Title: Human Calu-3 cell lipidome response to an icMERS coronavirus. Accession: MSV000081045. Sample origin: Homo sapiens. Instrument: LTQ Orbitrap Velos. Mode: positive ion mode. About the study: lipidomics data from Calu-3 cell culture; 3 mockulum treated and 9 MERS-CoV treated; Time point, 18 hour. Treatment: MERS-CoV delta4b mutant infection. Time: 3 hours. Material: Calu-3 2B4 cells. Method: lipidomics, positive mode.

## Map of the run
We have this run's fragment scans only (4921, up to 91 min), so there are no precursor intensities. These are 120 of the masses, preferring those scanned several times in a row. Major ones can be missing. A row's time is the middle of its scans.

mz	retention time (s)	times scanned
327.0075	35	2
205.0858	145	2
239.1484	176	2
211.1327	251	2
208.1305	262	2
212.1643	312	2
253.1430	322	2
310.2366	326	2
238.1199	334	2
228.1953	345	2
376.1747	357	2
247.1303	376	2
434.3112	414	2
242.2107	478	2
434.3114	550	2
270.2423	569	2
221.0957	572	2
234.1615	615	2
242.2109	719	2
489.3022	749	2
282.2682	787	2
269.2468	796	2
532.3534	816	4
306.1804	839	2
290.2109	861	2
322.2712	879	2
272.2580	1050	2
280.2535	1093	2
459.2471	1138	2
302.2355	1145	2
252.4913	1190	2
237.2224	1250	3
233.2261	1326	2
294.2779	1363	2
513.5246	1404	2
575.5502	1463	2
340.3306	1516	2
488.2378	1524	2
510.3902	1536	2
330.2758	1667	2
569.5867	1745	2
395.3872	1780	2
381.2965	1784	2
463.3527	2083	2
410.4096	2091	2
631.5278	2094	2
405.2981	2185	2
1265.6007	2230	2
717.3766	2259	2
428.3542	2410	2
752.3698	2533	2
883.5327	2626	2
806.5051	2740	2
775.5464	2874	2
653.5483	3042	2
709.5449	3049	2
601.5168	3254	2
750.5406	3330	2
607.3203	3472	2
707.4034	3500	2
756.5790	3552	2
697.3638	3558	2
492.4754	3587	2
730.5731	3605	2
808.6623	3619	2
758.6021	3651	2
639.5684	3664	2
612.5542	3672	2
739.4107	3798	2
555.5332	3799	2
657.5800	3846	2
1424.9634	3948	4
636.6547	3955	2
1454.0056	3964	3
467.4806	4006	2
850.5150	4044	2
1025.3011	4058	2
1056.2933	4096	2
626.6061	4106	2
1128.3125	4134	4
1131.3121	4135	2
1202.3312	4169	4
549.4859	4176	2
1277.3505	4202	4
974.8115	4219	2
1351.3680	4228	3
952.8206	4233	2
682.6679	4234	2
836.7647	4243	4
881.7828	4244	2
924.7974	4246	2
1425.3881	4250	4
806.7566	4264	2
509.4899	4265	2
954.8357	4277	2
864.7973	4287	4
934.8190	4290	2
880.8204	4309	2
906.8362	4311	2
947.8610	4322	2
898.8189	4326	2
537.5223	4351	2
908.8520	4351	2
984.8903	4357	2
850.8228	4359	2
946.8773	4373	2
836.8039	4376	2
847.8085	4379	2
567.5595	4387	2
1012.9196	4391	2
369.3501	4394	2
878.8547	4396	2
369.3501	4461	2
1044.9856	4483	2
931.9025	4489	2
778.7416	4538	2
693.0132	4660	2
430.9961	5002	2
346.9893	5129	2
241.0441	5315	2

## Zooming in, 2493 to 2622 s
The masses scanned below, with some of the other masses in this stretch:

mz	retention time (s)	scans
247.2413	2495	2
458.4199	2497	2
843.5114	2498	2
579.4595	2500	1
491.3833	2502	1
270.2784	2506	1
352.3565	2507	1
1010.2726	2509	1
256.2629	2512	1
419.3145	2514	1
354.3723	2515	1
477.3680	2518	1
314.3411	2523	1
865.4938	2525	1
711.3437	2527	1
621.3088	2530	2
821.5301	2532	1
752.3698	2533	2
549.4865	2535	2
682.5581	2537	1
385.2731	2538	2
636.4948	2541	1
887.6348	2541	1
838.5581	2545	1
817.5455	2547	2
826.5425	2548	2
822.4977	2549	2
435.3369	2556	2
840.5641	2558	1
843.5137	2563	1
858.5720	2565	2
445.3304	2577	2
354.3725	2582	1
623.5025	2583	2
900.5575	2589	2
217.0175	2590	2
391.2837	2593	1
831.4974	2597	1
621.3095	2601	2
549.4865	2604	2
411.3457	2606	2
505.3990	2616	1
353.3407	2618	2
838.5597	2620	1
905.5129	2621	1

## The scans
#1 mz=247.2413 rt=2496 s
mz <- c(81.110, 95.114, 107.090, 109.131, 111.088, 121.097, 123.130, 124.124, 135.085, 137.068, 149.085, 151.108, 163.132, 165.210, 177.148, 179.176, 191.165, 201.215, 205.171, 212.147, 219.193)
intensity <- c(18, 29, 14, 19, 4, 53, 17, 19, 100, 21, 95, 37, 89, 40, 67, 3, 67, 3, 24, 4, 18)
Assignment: The ion is C18H31+. A better scan would help confirm this. Much of the strong signal is not assigned to this ion.

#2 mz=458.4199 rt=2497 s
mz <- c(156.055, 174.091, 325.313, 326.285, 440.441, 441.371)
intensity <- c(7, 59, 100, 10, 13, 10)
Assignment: The ion is C27H56NO4+. A better scan would help confirm this.

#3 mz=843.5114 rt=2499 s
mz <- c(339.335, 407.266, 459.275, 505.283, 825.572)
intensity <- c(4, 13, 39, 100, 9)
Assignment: Tentative composition C46H77NaO10P+.
Peak formulas, by exact mass: 459.275 = C27H39O6+; 505.283 = C30H43NaO3P+

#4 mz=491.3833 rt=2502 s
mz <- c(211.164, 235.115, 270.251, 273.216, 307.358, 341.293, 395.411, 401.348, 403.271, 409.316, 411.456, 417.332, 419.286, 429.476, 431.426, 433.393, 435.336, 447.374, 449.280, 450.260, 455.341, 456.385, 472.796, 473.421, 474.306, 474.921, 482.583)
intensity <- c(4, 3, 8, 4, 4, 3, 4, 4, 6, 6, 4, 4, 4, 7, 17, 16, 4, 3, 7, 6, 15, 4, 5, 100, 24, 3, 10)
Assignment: Tentative composition C29H51N2O4+. A better scan would help confirm this.

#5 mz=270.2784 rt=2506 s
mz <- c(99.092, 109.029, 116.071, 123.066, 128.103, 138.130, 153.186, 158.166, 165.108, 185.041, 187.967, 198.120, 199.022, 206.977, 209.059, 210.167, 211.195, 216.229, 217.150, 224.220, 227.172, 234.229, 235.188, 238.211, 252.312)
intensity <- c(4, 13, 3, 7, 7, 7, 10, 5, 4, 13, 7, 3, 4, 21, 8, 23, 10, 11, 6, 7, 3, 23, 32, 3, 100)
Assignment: Tentative composition C17H36NO+. Much of the strong signal is not assigned to this ion.

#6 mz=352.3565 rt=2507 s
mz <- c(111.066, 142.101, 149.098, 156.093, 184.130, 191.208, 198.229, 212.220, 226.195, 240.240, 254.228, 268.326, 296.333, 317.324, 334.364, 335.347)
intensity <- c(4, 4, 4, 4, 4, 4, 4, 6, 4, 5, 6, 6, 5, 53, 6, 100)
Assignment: The ion is C23H46NO+. A better scan would help confirm this. Much of the strong signal is not assigned to this ion.

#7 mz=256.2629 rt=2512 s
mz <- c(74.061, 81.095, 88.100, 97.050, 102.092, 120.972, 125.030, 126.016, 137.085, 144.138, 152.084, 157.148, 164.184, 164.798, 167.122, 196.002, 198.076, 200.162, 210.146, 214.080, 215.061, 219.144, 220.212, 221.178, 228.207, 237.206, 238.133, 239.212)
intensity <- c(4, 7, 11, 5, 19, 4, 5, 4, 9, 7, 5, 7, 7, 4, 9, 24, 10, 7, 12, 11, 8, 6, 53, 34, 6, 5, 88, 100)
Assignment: Tentative composition C16H34NO+. Much of the strong signal is not assigned to this ion.

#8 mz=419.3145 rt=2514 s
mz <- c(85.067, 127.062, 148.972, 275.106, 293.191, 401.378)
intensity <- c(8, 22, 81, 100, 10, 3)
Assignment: The ion is C26H43O4+. A better scan would help confirm this. Much of the strong signal is not assigned to this ion.

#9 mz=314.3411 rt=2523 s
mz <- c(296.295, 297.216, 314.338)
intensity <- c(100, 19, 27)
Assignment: Tentative composition C20H44NO+. A better scan would help confirm this. Much of the strong signal is not assigned to this ion.

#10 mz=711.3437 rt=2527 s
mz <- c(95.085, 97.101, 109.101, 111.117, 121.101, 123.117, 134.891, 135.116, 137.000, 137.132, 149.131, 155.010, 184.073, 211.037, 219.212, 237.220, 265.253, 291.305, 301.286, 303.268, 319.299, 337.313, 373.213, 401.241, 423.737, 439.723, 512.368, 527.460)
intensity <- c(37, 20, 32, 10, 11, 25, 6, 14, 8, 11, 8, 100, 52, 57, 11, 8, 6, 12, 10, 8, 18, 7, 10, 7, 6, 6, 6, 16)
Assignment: By mass alone: 135.116 C10H15+, 123.117 C9H15+, 121.101 C9H13+, 111.117 C8H15+, 109.101 C8H13+, 97.101 C7H13+, 95.085 C7H11+. Formula candidates: C36H52N2NaO11+, score 0.15. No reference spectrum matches.

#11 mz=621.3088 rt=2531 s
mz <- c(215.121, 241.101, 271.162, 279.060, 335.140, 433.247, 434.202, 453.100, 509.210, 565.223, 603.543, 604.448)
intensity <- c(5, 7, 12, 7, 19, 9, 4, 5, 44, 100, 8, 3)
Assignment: The ion is C33H51O7P2+. A better scan would help confirm this. Much of the strong signal is not assigned to this ion.

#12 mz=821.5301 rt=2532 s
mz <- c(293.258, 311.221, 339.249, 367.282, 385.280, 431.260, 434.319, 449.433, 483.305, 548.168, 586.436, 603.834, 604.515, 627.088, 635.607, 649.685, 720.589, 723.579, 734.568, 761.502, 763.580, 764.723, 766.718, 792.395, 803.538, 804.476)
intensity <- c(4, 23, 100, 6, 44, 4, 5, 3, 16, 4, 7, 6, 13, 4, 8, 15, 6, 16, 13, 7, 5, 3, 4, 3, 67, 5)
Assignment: Tentative composition C46H78O10P+. A better scan would help confirm this. Much of the strong signal is not assigned to this ion.

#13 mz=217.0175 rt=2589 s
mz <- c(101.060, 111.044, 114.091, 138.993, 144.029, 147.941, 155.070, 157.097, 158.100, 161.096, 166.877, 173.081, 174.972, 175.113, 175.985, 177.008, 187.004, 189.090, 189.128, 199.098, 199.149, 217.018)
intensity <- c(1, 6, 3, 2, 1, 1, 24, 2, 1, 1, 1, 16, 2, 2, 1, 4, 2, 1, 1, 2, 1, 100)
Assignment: By mass alone: 111.044 C6H7O2+. No formula scored well. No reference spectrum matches.

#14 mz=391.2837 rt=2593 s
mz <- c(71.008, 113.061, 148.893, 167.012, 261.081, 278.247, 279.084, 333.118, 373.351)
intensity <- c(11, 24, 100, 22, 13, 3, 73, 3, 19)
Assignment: Tentative composition C24H39O4+. A better scan would help confirm this. Much of the strong signal is not assigned to this ion.

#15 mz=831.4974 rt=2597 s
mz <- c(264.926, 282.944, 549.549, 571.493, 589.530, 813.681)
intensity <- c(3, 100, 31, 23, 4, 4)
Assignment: The ion is C41H77NaO13P+. A better scan would help confirm this.

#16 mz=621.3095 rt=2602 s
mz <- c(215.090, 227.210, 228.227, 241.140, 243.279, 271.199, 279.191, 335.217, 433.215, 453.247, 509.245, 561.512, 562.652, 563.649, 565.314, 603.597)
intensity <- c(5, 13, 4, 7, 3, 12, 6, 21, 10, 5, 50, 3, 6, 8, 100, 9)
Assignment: The ion is C33H51O7P2+. A better scan would help confirm this. Much of the strong signal is not assigned to this ion.

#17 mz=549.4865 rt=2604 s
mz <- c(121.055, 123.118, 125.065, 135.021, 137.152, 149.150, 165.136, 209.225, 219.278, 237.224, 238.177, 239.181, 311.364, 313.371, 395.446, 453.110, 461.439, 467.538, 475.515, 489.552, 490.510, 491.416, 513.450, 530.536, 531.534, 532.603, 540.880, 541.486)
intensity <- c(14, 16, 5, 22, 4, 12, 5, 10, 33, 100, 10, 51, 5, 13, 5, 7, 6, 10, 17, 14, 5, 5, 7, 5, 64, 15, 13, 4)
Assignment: The ion is C35H65O4+. A better scan would help confirm this. Much of the strong signal is not assigned to this ion.

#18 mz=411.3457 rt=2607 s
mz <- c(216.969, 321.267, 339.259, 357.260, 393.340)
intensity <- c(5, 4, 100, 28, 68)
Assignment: Tentative composition C25H47O4+. A better scan would help confirm this. Much of the strong signal is not assigned to this ion.

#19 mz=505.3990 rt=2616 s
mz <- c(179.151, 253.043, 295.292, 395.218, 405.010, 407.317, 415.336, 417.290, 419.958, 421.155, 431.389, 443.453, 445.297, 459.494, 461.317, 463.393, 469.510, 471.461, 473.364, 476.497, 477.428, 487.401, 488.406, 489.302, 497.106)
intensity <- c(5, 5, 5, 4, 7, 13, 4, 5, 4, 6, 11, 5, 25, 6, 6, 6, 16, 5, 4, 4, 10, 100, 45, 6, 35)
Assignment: Tentative composition C30H53N2O4+. A better scan would help confirm this.

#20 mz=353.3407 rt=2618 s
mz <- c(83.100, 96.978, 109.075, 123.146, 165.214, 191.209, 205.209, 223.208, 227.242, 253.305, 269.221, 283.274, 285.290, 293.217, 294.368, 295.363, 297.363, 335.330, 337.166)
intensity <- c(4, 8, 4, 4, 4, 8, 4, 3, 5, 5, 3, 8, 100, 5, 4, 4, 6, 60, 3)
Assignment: Tentative composition C23H45O2+. A better scan would help confirm this. Much of the strong signal is not assigned to this ion.

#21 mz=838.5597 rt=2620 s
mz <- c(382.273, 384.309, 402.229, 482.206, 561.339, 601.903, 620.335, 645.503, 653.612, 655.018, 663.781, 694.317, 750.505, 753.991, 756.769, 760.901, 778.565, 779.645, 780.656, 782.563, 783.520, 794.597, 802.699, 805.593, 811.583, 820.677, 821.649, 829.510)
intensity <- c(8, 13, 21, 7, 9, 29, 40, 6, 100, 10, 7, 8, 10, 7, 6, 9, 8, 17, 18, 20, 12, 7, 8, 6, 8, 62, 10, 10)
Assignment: Tentative composition C46H81NO10P+. A better scan would help confirm this.

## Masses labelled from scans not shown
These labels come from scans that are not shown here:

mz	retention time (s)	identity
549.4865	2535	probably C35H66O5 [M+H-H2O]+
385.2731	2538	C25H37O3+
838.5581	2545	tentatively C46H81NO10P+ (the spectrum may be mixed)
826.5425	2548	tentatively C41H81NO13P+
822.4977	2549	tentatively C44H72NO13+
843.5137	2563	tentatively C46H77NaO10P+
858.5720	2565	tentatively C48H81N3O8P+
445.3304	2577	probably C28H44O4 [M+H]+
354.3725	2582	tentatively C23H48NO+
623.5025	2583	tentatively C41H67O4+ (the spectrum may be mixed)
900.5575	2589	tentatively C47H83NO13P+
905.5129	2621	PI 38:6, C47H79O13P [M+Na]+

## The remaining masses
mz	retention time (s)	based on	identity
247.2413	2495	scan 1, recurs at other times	probably C18H31+ (the spectrum may be mixed) (perhaps background, or a peak's tail)
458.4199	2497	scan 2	probably C27H56NO4+
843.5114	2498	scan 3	tentatively C46H77NaO10P+
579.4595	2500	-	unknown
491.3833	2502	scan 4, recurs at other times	tentatively C29H51N2O4+ (perhaps background, or a peak's tail)
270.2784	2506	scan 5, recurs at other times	tentatively C17H36NO+ (the spectrum may be mixed) (perhaps background, or a peak's tail)
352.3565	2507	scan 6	probably C23H46NO+ (the spectrum may be mixed)
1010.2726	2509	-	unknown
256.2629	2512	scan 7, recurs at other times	tentatively C16H34NO+ (the spectrum may be mixed) (perhaps background, or a peak's tail)
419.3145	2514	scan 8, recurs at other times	probably C26H43O4+ (the spectrum may be mixed) (perhaps background, or a peak's tail)
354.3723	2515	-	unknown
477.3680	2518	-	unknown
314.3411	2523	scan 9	tentatively C20H44NO+ (the spectrum may be mixed)
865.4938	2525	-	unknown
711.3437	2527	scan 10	unknown
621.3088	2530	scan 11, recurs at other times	probably C33H51O7P2+ (the spectrum may be mixed) (perhaps background, or a peak's tail)
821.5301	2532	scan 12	tentatively C46H78O10P+ (the spectrum may be mixed)
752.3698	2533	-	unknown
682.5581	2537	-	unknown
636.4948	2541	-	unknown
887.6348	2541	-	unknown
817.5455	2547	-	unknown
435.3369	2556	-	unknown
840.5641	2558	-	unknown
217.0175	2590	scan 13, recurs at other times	unknown (perhaps background, or a peak's tail)
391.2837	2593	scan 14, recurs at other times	tentatively C24H39O4+ (the spectrum may be mixed) (perhaps background, or a peak's tail)
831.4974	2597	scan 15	probably C41H77NaO13P+
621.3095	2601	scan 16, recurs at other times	probably C33H51O7P2+ (the spectrum may be mixed) (perhaps background, or a peak's tail)
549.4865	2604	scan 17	probably C35H65O4+ (the spectrum may be mixed)
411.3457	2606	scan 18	tentatively C25H47O4+ (the spectrum may be mixed)
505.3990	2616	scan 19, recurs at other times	tentatively C30H53N2O4+ (perhaps background, or a peak's tail)
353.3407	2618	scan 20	tentatively C23H45O2+ (the spectrum may be mixed)
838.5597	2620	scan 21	tentatively C46H81NO10P+